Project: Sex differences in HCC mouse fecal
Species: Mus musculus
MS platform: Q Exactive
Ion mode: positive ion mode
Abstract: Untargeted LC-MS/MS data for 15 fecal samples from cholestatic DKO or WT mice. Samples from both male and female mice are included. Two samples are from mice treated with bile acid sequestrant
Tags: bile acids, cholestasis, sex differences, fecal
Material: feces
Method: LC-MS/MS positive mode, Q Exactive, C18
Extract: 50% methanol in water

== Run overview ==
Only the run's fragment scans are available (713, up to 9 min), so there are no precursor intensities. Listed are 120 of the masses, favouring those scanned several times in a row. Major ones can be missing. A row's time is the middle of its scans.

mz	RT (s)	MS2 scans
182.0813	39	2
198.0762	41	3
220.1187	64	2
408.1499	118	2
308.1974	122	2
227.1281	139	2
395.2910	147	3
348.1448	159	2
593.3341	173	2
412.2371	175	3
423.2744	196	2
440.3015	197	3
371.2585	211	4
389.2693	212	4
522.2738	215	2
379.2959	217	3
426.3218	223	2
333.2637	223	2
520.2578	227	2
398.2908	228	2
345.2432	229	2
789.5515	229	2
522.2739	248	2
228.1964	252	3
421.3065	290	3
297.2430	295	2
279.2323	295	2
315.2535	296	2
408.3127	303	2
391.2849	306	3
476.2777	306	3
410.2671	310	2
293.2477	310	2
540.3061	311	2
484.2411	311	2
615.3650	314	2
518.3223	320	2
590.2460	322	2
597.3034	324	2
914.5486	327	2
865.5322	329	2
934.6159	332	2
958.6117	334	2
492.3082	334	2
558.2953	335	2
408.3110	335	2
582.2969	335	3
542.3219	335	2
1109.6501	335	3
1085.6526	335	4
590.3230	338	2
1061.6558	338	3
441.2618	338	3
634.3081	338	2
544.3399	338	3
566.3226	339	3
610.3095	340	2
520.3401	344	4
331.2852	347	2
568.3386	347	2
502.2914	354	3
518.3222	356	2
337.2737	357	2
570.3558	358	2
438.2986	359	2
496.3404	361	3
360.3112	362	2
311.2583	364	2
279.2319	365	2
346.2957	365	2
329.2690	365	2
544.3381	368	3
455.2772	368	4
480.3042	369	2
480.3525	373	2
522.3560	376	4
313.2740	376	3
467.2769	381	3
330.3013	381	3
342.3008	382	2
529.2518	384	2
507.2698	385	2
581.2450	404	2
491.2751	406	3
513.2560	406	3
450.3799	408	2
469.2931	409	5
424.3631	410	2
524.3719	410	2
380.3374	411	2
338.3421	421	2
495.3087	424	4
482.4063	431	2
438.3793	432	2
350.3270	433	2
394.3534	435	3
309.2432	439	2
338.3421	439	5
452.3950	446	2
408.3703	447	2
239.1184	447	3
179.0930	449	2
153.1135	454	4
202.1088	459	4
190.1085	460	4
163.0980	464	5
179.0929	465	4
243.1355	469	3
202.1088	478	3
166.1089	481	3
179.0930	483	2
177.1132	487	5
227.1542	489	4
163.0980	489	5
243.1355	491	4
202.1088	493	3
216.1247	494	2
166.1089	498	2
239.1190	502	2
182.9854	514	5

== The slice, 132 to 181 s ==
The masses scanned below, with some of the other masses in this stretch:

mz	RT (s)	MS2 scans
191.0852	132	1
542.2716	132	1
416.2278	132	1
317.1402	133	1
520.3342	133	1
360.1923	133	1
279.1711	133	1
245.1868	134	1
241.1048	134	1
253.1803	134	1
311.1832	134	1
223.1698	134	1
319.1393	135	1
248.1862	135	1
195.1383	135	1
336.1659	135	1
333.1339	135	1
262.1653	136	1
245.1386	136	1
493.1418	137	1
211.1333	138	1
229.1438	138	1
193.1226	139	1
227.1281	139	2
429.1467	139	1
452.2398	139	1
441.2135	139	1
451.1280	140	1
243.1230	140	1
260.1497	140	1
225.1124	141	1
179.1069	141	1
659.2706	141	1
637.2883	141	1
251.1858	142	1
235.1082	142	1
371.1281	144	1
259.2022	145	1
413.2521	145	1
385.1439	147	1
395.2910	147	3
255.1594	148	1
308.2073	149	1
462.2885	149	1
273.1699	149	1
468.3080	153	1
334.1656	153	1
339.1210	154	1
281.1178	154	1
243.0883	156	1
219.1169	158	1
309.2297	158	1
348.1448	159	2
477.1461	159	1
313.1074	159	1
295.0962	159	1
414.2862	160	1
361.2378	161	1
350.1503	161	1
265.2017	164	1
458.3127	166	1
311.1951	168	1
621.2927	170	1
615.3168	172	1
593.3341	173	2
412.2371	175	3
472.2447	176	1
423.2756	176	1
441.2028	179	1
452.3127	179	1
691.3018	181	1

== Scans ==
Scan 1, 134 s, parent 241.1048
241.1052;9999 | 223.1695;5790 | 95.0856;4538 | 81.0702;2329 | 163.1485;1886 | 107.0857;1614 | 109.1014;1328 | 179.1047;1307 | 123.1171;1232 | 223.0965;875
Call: Fragments with one fitting formula: 109.1014 C8H13+, 95.0856 C7H11+, 81.0702 C6H9+. No formula scored well. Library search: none.

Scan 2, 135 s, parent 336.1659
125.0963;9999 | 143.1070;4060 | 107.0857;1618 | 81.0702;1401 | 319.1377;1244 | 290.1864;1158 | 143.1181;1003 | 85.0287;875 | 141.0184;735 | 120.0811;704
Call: Ion formula C14H26NO8+; adduct and structure open.
Assigned peaks:
  81.0702 C6H9+
  85.0287 C4H5O2+
  107.0857 C8H11+
  125.0963 C8H13O+
  141.0184 C6H5O4+
  143.1070 C8H15O2+
  319.1377 C14H23O8+

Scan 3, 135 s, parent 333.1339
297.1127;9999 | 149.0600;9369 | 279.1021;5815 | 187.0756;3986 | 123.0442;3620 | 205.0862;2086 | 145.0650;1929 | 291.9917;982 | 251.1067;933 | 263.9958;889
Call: Ion formula C18H21O6+; adduct and structure open.
Assigned peaks:
  123.0442 C7H7O2+
  145.0650 C10H9O+
  149.0600 C9H9O2+
  187.0756 C12H11O2+
  205.0862 C12H13O3+
  251.1067 C17H15O2+
  279.1021 C18H15O3+
  297.1127 C18H17O4+

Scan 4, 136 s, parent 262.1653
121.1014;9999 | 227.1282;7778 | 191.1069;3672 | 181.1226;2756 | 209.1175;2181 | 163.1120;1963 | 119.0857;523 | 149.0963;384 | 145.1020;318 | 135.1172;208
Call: Ion formula C12H24NO5+; adduct and structure open.
Assigned peaks:
  119.0857 C9H11+
  121.1014 C9H13+
  163.1120 C11H15O+
  181.1226 C11H17O2+
  191.1069 C12H15O2+
  209.1175 C12H17O3+
  227.1282 C12H19O4+

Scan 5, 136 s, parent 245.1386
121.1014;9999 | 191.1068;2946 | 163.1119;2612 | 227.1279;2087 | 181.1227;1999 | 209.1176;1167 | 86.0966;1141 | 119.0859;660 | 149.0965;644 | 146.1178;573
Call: Precursor loses H2O to 227.1279, 2 H2O to 209.1176, 3 H2O to 191.1068, CH2O2 + H2O to 181.1227. Fragments with one fitting formula: 121.1014 C9H13+, 86.0966 C5H12N+. No formula scored well. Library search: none.

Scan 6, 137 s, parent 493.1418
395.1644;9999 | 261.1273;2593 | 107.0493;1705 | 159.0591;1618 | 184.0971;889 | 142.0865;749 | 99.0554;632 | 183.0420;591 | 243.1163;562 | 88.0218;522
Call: Ion C19H30N2O9PS+, likely [M+H]+ of C19H29N2O9PS; structure open. Likely class: Carboxylic acids and derivatives.
Assigned peaks:
  88.0218 C3H6NS+
  99.0554 C4H7N2O+
  107.0493 C7H7O+
  142.0865 C7H12NO2+
  159.0591 C6H11N2OS+
  183.0420 C5H12O5P+
  184.0971 C9H14NO3+
  395.1644 C19H27N2O5S+
Ranked candidates for C19H29N2O9PS [M+H]+:
  CC(C)(COP(=O)(O)O)C(O)C(=O)NCCC(=O)NCCSC(=O)Cc1ccc(O)cc1 (in silico), p=0.19
  none of these, p=0.81

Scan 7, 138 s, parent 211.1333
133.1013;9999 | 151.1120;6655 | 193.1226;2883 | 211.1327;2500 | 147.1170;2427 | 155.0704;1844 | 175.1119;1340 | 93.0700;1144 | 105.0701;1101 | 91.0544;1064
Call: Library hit: Jasmonic acid; C12H18O3; [M+H]+; CCC=CCC1C(=O)CCC1CC(=O)O. Compound class: Fatty Acyls.
Assigned peaks:
  91.0544 C7H7+
  93.0700 C7H9+
  105.0701 C8H9+
  133.1013 C10H13+
  147.1170 C11H15+
  151.1120 C10H15O+ (piece *C1CCC(=O)C1CC=CCC)
  155.0704 C8H11O3+ (piece *CC1C(=O)CCC1CC(=O)O)
  175.1119 C12H15O+
  193.1226 C12H17O2+
  211.1327 C12H19O3+ (precursor)

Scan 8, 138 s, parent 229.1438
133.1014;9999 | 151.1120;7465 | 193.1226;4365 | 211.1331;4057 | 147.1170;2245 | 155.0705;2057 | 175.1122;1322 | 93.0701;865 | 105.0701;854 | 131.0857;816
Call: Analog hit: 12-hydroxyjasmonic acid | O=C(O)CC1CCC(=O)C1CC=CCCO | [M+H]+ | delta +2.0157 | +H2. So [M+H]+ of C12H20O4. The scaffold is a hypothesis.
Assigned peaks:
  93.0701 C7H9+
  105.0701 C8H9+
  131.0857 C10H11+
  133.1014 C10H13+
  147.1170 C11H15+
  151.1120 C10H15O+
  155.0705 C8H11O3+
  175.1122 C12H15O+
  193.1226 C12H17O2+
  211.1331 C12H19O3+

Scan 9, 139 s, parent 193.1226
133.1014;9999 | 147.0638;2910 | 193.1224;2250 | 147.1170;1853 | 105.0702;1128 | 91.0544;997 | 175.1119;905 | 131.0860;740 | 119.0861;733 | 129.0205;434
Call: Comes out with scan 7, and together they fit one molecule, C12H18O3, as [M+H]+ there and [M+H-H2O]+ here. Likely Jasmonic acid, CCC=CCC1C(=O)CCC1CC(=O)O or a close isomer (C12H18O3, [M+H-H2O]+).
Assigned peaks:
  91.0544 C7H7+
  105.0702 C8H9+
  119.0861 C9H11+
  131.0860 C10H11+
  133.1014 C10H13+
  147.1170 C11H15+
  175.1119 C12H15O+
  193.1224 C12H17O2+ (precursor)
Ranked candidates for C12H18O3 [M+H-H2O]+:
  Jasmonic acid, CCC=CCC1C(=O)CCC1CC(=O)O, p=0.38
  none of these, p=0.62

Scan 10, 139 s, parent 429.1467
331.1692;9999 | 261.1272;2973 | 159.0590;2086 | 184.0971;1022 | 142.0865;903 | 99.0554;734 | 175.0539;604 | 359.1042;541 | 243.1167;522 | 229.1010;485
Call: Ion C15H30N2O8PS+, likely [M+H]+ of C15H29N2O8PS; structure open. Likely class: Carboxylic acids and derivatives.
Assigned peaks:
  99.0554 C4H7N2O+
  142.0865 C7H12NO2+
  159.0590 C6H11N2OS+
  184.0971 C9H14NO3+
  229.1010 C10H17N2O2S+
  243.1167 C11H19N2O2S+
  261.1272 C11H21N2O3S+
  331.1692 C15H27N2O4S+
  359.1042 C11H24N2O7PS+
Ranked candidates for C15H29N2O8PS [M+H]+:
  butanoyl-4'-phosphopantetheine, CCCC(=O)SCCNC(=O)CCNC(=O)C(O)C(C)(C)COP(=O)(O)O, p=0.48
  none of these, p=0.52

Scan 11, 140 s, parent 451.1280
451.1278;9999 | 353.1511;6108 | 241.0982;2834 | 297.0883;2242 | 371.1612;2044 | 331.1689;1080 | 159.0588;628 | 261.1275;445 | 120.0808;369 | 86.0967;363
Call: Comes out with scan 10, and the two masses fit one molecule, C15H29N2O8PS, as [M+H]+ there and [M+Na]+ here. Tentatively butanoyl-4'-phosphopantetheine, CCCC(=O)SCCNC(=O)CCNC(=O)C(O)C(C)(C)COP(=O)(O)O or a related isomer (C15H29N2O8PS, [M+Na]+). Likely class: Carboxylic acids and derivatives.
Assigned peaks:
  86.0967 C5H12N+
  120.0808 C8H10N+
  159.0588 C6H11N2OS+
  353.1511 C15H26N2NaO4S+
  371.1612 C15H28N2NaO5S+
  451.1278 C15H29N2NaO8PS+ (precursor)
Ranked candidates for C15H29N2O8PS [M+Na]+:
  butanoyl-4'-phosphopantetheine, CCCC(=O)SCCNC(=O)CCNC(=O)C(O)C(C)(C)COP(=O)(O)O, p=0.41
  CC(C)C(=O)SCCNC(=O)CCNC(=O)C(O)C(C)(C)COP(=O)(O)O (in silico), p=0.04
  none of these, p=0.55

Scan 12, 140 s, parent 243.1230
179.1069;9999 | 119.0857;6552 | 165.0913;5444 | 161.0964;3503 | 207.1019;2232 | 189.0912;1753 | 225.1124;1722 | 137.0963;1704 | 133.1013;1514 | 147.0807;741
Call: Ion formula C12H19O5+; adduct and structure open.
Assigned peaks:
  119.0857 C9H11+
  133.1013 C10H13+
  137.0963 C9H13O+
  147.0807 C10H11O+
  161.0964 C11H13O+
  165.0913 C10H13O2+
  179.1069 C11H15O2+
  189.0912 C12H13O2+
  207.1019 C12H15O3+
  225.1124 C12H17O4+

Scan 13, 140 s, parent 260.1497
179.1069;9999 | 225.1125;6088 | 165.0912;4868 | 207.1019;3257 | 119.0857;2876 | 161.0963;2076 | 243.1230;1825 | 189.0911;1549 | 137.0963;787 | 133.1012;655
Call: Ion formula C12H22NO5+; adduct and structure open.
Assigned peaks:
  119.0857 C9H11+
  133.1012 C10H13+
  137.0963 C9H13O+
  161.0963 C11H13O+
  165.0912 C10H13O2+
  179.1069 C11H15O2+
  189.0911 C12H13O2+
  207.1019 C12H15O3+
  225.1125 C12H17O4+
  243.1230 C12H19O5+

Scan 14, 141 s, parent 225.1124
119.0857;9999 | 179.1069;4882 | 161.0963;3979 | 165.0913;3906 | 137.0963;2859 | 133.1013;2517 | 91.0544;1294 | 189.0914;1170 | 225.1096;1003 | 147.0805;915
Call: Ion formula C12H17O4+; adduct and structure open.
Assigned peaks:
  91.0544 C7H7+
  119.0857 C9H11+
  133.1013 C10H13+
  137.0963 C9H13O+
  147.0805 C10H11O+
  161.0963 C11H13O+
  165.0913 C10H13O2+
  179.1069 C11H15O2+
  189.0914 C12H13O2+

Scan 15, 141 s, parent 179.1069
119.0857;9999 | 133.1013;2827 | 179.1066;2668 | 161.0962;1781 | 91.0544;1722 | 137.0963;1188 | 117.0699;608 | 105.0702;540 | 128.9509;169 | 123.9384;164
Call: Level 3: related to the [M+H-H2O]+ ion of 3-hydroxy-4,6-nonadienoic acid, CCC=CC=CC(O)CC(=O)O, with +C2H2 (+26.0157 Da). Ion formula C11H15O2+. Most simply C2H2 more (two carbons and a double bond), position undetermined. The formula is firmer than the structure.
Assigned peaks:
  91.0544 C7H7+
  105.0702 C8H9+
  117.0699 C9H9+
  119.0857 C9H11+
  133.1013 C10H13+
  137.0963 C9H13O+
  161.0962 C11H13O+
  179.1066 C11H15O2+ (precursor)

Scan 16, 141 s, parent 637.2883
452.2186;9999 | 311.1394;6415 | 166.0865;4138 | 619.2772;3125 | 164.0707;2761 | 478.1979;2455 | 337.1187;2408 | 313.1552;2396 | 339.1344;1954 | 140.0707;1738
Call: Ion C33H41N4O9+, likely [M+H]+ of C33H40N4O9; structure open. Likely class: Tetrapyrroles and derivatives.
Assigned peaks:
  140.0707 C7H10NO2+
  164.0707 C9H10NO2+
  166.0865 C9H12NO2+
  311.1394 C18H19N2O3+
  313.1552 C18H21N2O3+
  337.1187 C19H17N2O4+
  339.1344 C19H19N2O4+
  452.2186 C25H30N3O5+
  478.1979 C26H28N3O6+
  619.2772 C33H39N4O8+
Ranked candidates for C33H40N4O9 [M+H]+:
  CC1=C(CCC(=O)O)C(=Cc2[nH]c(CC3NC(=O)C(C(O)CO)=C3C)c(C)c2CCC(=O)O)N=C1C=C1NC(=O)C(C)=C1CCO (in silico), p=0.06
  Cc1c(C=O)[nH]c(Cc2[nH]c3c(c2C)C(=O)C(C(=O)O)C3c2[nH]c(CC3NC(=O)C(CO)C3C)c(C)c2CCC(=O)O)c1CCO (in silico), p=0.05
  none of these, p=0.89

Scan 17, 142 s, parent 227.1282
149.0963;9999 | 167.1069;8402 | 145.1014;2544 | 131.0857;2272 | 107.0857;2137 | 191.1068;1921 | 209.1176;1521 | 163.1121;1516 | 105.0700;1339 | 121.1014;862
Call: Ion C12H19O4+, likely [M+H]+ of C12H18O4; structure open.
Assigned peaks:
  105.0700 C8H9+
  107.0857 C8H11+
  121.1014 C9H13+
  131.0857 C10H11+
  145.1014 C11H13+
  149.0963 C10H13O+
  163.1121 C11H15O+
  167.1069 C10H15O2+
  191.1068 C12H15O2+
  209.1176 C12H17O3+

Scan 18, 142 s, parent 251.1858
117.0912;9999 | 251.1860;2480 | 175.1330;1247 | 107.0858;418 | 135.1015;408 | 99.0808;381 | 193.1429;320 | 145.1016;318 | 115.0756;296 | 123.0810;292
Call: Ion C12H27O5+, likely [M+H]+ of C12H26O5; structure open. Likely class: Organooxygen compounds.
Assigned peaks:
  107.0858 C8H11+
  117.0912 C6H13O2+
  135.1015 C6H15O3+
  175.1330 C9H19O3+
  251.1860 C12H27O5+ (precursor)
Ranked candidates for C12H26O5 [M+H]+:
  CC(O)COCC(C)OC(C)COCC(C)O, p=0.29
  Tetrapropylene glycol, CC(O)COC(C)COC(C)COC(C)CO, p=0.18
  CC(O)COC(C)COCC(C)OCC(C)O, p=0.17
  1-[2-[2-(2-hydroxypropoxy)propoxy]propoxy]propan-2-ol, CC(O)COCC(C)OCC(C)OCC(C)O, p=0.09
  3-[3-[3-(3-hydroxypropoxy)propoxy]propoxy]propan-1-ol, OCCCOCCCOCCCOCCCO, p=0.09
  none of these, p=0.18

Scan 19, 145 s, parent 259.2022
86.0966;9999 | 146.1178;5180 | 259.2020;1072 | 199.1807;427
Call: Tentatively Leu-leu-ome, COC(=O)C(CC(C)C)NC(=O)C(N)CC(C)C or a related isomer (C13H26N2O3, [M+H]+). Likely class: Carboxylic acids and derivatives.
Assigned peaks:
  86.0966 C5H12N+
  146.1178 C7H16NO2+
  199.1807 C11H23N2O+
  259.2020 C13H27N2O3+ (precursor)

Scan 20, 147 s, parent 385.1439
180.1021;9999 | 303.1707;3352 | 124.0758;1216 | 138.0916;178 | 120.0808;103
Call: Ranked ion formulas (unconfirmed): C17H25N2O6S+ 0.59. If right, neutral C17H24N2O6S, [M+H]+. If C17H25N2O6S+: fragment formulas: 303.1707 C17H23N2O3+, 180.1021 C10H14NO2+, 124.0758 C7H10NO+. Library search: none.

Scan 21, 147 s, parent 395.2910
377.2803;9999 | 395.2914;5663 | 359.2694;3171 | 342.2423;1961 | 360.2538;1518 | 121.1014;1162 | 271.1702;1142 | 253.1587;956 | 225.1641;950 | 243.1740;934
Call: Ion formula C22H39N2O4+; adduct and structure open.
Assigned peaks:
  121.1014 C9H13+
  342.2423 C22H32NO2+
  359.2694 C22H35N2O2+
  360.2538 C22H34NO3+
  377.2803 C22H37N2O3+
  395.2914 C22H39N2O4+ (precursor)

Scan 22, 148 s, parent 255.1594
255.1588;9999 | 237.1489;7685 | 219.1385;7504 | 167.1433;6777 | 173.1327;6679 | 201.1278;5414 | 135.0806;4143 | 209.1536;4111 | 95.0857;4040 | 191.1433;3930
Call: Ion formula C14H23O4+; adduct and structure open.
Assigned peaks:
  95.0857 C7H11+
  135.0806 C9H11O+
  167.1433 C11H19O+
  173.1327 C13H17+
  191.1433 C13H19O+
  201.1278 C14H17O+
  209.1536 C13H21O2+
  219.1385 C14H19O2+
  237.1489 C14H21O3+
  255.1588 C14H23O4+ (precursor)

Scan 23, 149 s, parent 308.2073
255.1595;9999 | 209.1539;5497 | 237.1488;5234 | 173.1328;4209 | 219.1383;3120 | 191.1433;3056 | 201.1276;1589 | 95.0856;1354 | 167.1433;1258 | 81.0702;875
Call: Ion C14H30NO6+, likely [M+NH4]+ of C14H26O6; structure open.
Assigned peaks:
  81.0702 C6H9+
  95.0856 C7H11+
  167.1433 C11H19O+
  173.1328 C13H17+
  191.1433 C13H19O+
  209.1539 C13H21O2+
  219.1383 C14H19O2+
  237.1488 C14H21O3+
  255.1595 C14H23O4+

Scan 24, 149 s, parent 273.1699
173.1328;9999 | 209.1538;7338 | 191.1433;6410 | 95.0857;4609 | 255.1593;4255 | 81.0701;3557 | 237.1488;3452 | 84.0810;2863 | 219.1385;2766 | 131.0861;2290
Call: Appears at about the same time as scan 23, and the two masses fit one molecule, C14H26O6, as [M+NH4]+ there and [M+H-H2O]+ here. Going by this scan only: Precursor loses H2O to 255.1593, 2 H2O to 237.1488, 3 H2O to 219.1385, CH2O2 + H2O to 209.1538. Fragments with one fitting formula: 95.0857 C7H11+, 84.0810 C5H10N+, 81.0701 C6H9+. Commonly read as 84.0810 (lysine or pipecolate immonium), though other structures fit. No formula scored well. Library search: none.

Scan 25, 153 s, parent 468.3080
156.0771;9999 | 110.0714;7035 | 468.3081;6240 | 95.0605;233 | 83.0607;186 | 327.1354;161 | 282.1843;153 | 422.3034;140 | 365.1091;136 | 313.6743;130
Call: Ion formula C24H42N3O6+; adduct and structure open. Likely class: Carboxylic acids and derivatives.
Assigned peaks:
  110.0714 C5H8N3+
  156.0771 C6H10N3O2+
  468.3081 C24H42N3O6+ (precursor)

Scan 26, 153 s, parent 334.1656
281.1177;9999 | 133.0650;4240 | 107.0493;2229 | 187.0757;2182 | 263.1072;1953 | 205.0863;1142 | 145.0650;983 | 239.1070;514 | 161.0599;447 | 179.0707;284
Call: Ion formula C18H24NO5+; adduct and structure open.
Assigned peaks:
  107.0493 C7H7O+
  133.0650 C9H9O+
  145.0650 C10H9O+
  161.0599 C10H9O2+
  187.0757 C12H11O2+
  205.0863 C12H13O3+
  239.1070 C16H15O2+
  263.1072 C18H15O2+
  281.1177 C18H17O3+

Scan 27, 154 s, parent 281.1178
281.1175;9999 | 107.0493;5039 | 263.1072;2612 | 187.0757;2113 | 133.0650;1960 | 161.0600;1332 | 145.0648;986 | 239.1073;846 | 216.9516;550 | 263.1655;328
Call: Ion formula C18H17O3+; adduct and structure open.
Assigned peaks:
  107.0493 C7H7O+
  133.0650 C9H9O+
  145.0648 C10H9O+
  161.0600 C10H9O2+
  187.0757 C12H11O2+
  239.1073 C16H15O2+
  263.1072 C18H15O2+
  281.1175 C18H17O3+ (precursor)

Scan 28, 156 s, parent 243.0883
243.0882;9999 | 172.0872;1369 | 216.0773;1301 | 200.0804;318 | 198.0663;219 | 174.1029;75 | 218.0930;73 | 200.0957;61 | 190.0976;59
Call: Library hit: lumichrome; C12H10N4O2; [M+H]+; Cc1cc2nc3nc(O)nc(O)c3nc2cc1C. A positional isomer or stereoisomer could give the same spectrum. Belongs to Pteridines and derivatives.
Assigned peaks:
  172.0872 C10H10N3+
  198.0663 C11H8N3O+
  216.0773 C11H10N3O2+
  243.0882 C12H11N4O2+ (precursor)

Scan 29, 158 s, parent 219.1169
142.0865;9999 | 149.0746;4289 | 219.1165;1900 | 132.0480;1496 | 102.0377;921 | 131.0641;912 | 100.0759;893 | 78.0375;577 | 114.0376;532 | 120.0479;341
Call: Ion C9H19N2O2S+, likely [M+H]+ of C9H18N2O2S; structure open. Likely class: Carboxylic acids and derivatives.
Assigned peaks:
  78.0375 C2H8NS+
  100.0759 C5H10NO+
  102.0377 C4H8NS+
  114.0376 C5H8NS+
  131.0641 C5H11N2S+
  132.0480 C5H10NOS+
  142.0865 C7H12NO2+
  149.0746 C5H13N2OS+
  219.1165 C9H19N2O2S+ (precursor)
Ranked candidates for C9H18N2O2S [M+H]+:
  CC(C)C(=O)NCCC(=O)NCCS (in silico), p=0.16
  N-[3-oxo-3-(2-sulfanylethylamino)propyl]butanamide, CCCC(=O)NCCC(=O)NCCS, p=0.08
  none of these, p=0.76

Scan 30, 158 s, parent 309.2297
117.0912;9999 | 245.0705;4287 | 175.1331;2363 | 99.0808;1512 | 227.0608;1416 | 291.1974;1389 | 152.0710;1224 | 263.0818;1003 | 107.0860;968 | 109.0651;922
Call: Ion C15H33O6+, likely [M+H]+ of C15H32O6; structure open. Likely class: Organooxygen compounds.
Assigned peaks:
  99.0808 C6H11O+
  107.0860 C8H11+
  109.0651 C7H9O+
  117.0912 C6H13O2+
  175.1331 C9H19O3+
Ranked candidates for C15H32O6 [M+H]+:
  OCCCOCCCOCCCOCCCOCCCO, p=0.09
  PPG (5), CC(O)COC(C)COC(C)COC(C)COC(C)CO, p=0.06
  none of these, p=0.85

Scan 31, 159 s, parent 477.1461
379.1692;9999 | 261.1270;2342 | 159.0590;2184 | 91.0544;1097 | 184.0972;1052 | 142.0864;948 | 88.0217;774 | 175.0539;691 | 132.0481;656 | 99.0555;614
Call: Ion C19H30N2O8PS+, likely [M+H]+ of C19H29N2O8PS; structure open. Likely class: Carboxylic acids and derivatives.
Assigned peaks:
  88.0217 C3H6NS+
  91.0544 C7H7+
  99.0555 C4H7N2O+
  132.0481 C5H10NOS+
  142.0864 C7H12NO2+
  159.0590 C6H11N2OS+
  184.0972 C9H14NO3+
  379.1692 C19H27N2O4S+
Ranked candidates for C19H29N2O8PS [M+H]+:
  CC(C)(COP(=O)(O)O)C(O)C(=O)NCCC(=O)NCCSC(=O)Cc1ccccc1 (in silico), p=0.22
  none of these, p=0.78

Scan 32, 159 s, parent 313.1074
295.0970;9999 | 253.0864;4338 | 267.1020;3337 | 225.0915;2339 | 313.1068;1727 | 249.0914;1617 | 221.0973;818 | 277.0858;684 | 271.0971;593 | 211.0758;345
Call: Ion formula C18H17O5+; adduct and structure open.
Assigned peaks:
  221.0973 C16H13O+
  225.0915 C15H13O2+
  249.0914 C17H13O2+
  253.0864 C16H13O3+
  267.1020 C17H15O3+
  271.0971 C16H15O4+
  277.0858 C18H13O3+
  295.0970 C18H15O4+
  313.1068 C18H17O5+ (precursor)

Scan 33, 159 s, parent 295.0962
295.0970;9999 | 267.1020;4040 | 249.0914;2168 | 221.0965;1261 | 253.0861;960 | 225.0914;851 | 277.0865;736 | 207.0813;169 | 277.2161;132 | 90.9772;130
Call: Ion formula C18H15O4+; adduct and structure open.
Assigned peaks:
  207.0813 C15H11O+
  221.0965 C16H13O+
  225.0914 C15H13O2+
  249.0914 C17H13O2+
  253.0861 C16H13O3+
  267.1020 C17H15O3+
  277.0865 C18H13O3+
  295.0970 C18H15O4+ (precursor)

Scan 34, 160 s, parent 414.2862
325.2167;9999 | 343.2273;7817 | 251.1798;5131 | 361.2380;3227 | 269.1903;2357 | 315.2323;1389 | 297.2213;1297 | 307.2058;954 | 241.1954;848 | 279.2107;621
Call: Ion C22H40NO6+, likely [M+NH4]+ of C22H36O6; structure open. Likely class: Steroids and steroid derivatives.
Assigned peaks:
  251.1798 C19H23+
  269.1903 C19H25O+
  279.2107 C21H27+
  297.2213 C21H29O+
  315.2323 C21H31O2+
  325.2167 C22H29O2+
  343.2273 C22H31O3+
  361.2380 C22H33O4+

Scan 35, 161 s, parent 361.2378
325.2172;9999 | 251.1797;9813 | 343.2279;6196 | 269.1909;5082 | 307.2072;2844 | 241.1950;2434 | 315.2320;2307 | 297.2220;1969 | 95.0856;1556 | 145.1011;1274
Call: Comes out with scan 34, and the two masses fit one molecule, C22H36O6, as [M+NH4]+ there and [M+H-2H2O]+ here. That would make the ion C22H33O4+.
Assigned peaks:
  251.1797 C19H23+
  269.1909 C19H25O+
  297.2220 C21H29O+
  307.2072 C22H27O+
  315.2320 C21H31O2+
  325.2172 C22H29O2+
  343.2279 C22H31O3+

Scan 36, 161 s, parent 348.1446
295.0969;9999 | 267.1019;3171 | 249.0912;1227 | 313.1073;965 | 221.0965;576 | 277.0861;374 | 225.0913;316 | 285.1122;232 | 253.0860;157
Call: Ion formula C18H22NO6+; adduct and structure open.
Assigned peaks:
  221.0965 C16H13O+
  249.0912 C17H13O2+
  267.1019 C17H15O3+
  295.0969 C18H15O4+
  313.1073 C18H17O5+

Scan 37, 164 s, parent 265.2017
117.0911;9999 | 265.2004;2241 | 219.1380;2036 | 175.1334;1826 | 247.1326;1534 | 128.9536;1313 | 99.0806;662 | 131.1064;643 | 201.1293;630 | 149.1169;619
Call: Ion C13H29O5+, likely [M+H]+ of C13H28O5; structure open. Likely class: Organooxygen compounds.
Assigned peaks:
  99.0806 C6H11O+
  117.0911 C6H13O2+
  131.1064 C7H15O2+
  149.1169 C7H17O3+
  175.1334 C9H19O3+
  265.2004 C13H29O5+ (precursor)
Ranked candidates for C13H28O5 [M+H]+:
  3-[3-[3-(3-methoxypropoxy)propoxy]propoxy]propan-1-ol, COCCCOCCCOCCCOCCCO, p=0.10
  2-[2-[2-(2-methoxypropoxy)propoxy]propoxy]propan-1-ol, COC(C)COC(C)COC(C)COC(C)CO, p=0.09
  COCC(C)OCC(C)OCC(C)OCC(C)O, p=0.06
  none of these, p=0.75

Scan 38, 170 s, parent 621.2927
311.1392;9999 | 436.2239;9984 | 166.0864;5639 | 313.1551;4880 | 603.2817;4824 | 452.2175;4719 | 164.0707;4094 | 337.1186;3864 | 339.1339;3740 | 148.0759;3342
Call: Ion formula probably C33H41N4O8+.
Assigned peaks:
  148.0759 C9H10NO+
  164.0707 C9H10NO2+
  166.0864 C9H12NO2+
  311.1392 C18H19N2O3+
  313.1551 C18H21N2O3+
  337.1186 C19H17N2O4+
  339.1339 C19H19N2O4+
  436.2239 C25H30N3O4+
  452.2175 C25H30N3O5+
  603.2817 C33H39N4O7+

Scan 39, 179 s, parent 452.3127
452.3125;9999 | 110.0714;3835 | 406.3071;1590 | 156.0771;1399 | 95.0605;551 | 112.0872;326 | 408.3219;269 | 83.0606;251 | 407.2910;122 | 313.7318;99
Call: Ion C24H42N3O5+, likely [M+H]+ of C24H41N3O5; structure open. Likely class: Carboxylic acids and derivatives.
Assigned peaks:
  83.0606 C4H7N2+
  95.0605 C5H7N2+
  110.0714 C5H8N3+
  112.0872 C5H10N3+
  156.0771 C6H10N3O2+
  406.3071 C23H40N3O3+
  408.3219 C23H42N3O3+
  452.3125 C24H42N3O5+ (precursor)
Ranked candidates for C24H41N3O5 [M+H]+:
  O=C(O)CCCCCCCCCCCCCCCCC(=O)NC(Cc1cnc[nH]1)C(=O)O (in silico), p=0.09
  O=C(CCCCCCCC1OC1CCCCCCCCO)NC(Cc1cnc[nH]1)C(=O)O (in silico), p=0.05
  none of these, p=0.86

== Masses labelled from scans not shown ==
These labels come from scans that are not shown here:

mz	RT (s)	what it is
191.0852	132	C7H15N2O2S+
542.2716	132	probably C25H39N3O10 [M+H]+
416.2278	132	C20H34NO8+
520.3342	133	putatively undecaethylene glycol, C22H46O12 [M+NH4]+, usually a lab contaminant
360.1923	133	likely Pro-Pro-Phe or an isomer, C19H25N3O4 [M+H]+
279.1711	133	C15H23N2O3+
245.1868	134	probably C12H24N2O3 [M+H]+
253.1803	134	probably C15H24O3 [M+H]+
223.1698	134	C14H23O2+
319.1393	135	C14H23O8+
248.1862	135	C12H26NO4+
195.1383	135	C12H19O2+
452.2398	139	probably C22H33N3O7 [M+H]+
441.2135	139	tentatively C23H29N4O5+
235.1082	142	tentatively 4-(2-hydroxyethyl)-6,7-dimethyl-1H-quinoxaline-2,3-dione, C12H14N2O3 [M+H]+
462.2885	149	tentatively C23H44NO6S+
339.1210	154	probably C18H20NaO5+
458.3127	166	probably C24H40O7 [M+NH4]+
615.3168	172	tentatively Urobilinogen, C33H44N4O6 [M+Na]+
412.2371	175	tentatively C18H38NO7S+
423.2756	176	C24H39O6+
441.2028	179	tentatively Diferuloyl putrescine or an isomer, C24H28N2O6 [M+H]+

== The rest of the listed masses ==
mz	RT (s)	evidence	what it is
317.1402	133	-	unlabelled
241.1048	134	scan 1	unlabelled
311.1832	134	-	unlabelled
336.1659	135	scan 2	C14H26NO8+
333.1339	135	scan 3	C18H21O6+
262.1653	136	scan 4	C12H24NO5+
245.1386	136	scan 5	unlabelled
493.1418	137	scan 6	probably C19H29N2O9PS [M+H]+
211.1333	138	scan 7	putatively Jasmonic acid, C12H18O3 [M+H]+
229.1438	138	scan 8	probably C12H20O4 [M+H]+
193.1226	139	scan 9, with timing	probably [M+H-H2O]+ of the molecule that gives 211.1333 (putatively Jasmonic acid)
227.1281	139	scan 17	probably C12H18O4 [M+H]+
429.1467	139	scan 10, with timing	probably [M+H]+ of the molecule that gives 451.1280 (tentatively butanoyl-4'-phosphopantetheine or an isomer)
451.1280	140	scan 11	tentatively butanoyl-4'-phosphopantetheine or an isomer, C15H29N2O8PS [M+Na]+
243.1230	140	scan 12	C12H19O5+
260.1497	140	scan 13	C12H22NO5+
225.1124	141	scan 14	C12H17O4+
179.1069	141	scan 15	C11H15O2+
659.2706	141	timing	probably [M+Na]+ of the molecule that gives 637.2883 (C33H40N4O9)
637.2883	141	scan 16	probably C33H40N4O9 [M+H]+
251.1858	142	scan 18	probably C12H26O5 [M+H]+
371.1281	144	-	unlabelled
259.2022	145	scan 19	tentatively Leu-leu-ome or an isomer, C13H26N2O3 [M+H]+
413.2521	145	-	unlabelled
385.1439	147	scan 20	unlabelled
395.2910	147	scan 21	C22H39N2O4+
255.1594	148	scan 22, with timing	probably [M+H-2H2O]+ of the molecule that gives 308.2073 (C14H26O6)
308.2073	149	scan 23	probably C14H26O6 [M+NH4]+
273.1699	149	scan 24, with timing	probably [M+H-H2O]+ of the molecule that gives 308.2073 (C14H26O6)
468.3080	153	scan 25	C24H42N3O6+
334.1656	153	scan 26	C18H24NO5+
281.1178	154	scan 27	C18H17O3+
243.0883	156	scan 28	putatively lumichrome, C12H10N4O2 [M+H]+
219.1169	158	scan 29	probably C9H18N2O2S [M+H]+
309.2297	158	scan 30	probably C15H32O6 [M+H]+
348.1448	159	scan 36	C18H22NO6+
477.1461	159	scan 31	probably C19H29N2O8PS [M+H]+
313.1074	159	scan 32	C18H17O5+
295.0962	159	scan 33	C18H15O4+
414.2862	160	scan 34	probably C22H36O6 [M+NH4]+
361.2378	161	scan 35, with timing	probably [M+H-2H2O]+ of the molecule that gives 414.2862 (C22H36O6)
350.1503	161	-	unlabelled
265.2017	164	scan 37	probably C13H28O5 [M+H]+
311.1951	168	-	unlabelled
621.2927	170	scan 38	tentatively C33H41N4O8+
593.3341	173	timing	probably [M+H]+ of the molecule that gives 615.3168 (tentatively Urobilinogen)
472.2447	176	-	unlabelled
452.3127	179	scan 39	probably C24H41N3O5 [M+H]+
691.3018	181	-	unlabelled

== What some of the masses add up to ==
- At 138 s, 2 masses probably come from one molecule, putatively Jasmonic acid (C12H18O3): 211.1333 [M+H]+ and 193.1226 [M+H-H2O]+.
- At 140 s, 2 masses probably come from one molecule, tentatively butanoyl-4'-phosphopantetheine or an isomer (C15H29N2O8PS): 451.1280 [M+Na]+ and 429.1467 [M+H]+.
- At 141 s, 2 masses probably come from one molecule, C33H40N4O9: 637.2883 [M+H]+ and 659.2706 [M+Na]+.
- At 149 s, 3 masses probably come from one molecule, C14H26O6: 308.2073 [M+NH4]+, 273.1699 [M+H-H2O]+ and 255.1594 [M+H-2H2O]+.
- At 160 s, 2 masses probably come from one molecule, C22H36O6: 414.2862 [M+NH4]+ and 361.2378 [M+H-2H2O]+.
- At 172 s, 2 masses probably come from one molecule, tentatively Urobilinogen (C33H44N4O6): 615.3168 [M+Na]+ and 593.3341 [M+H]+.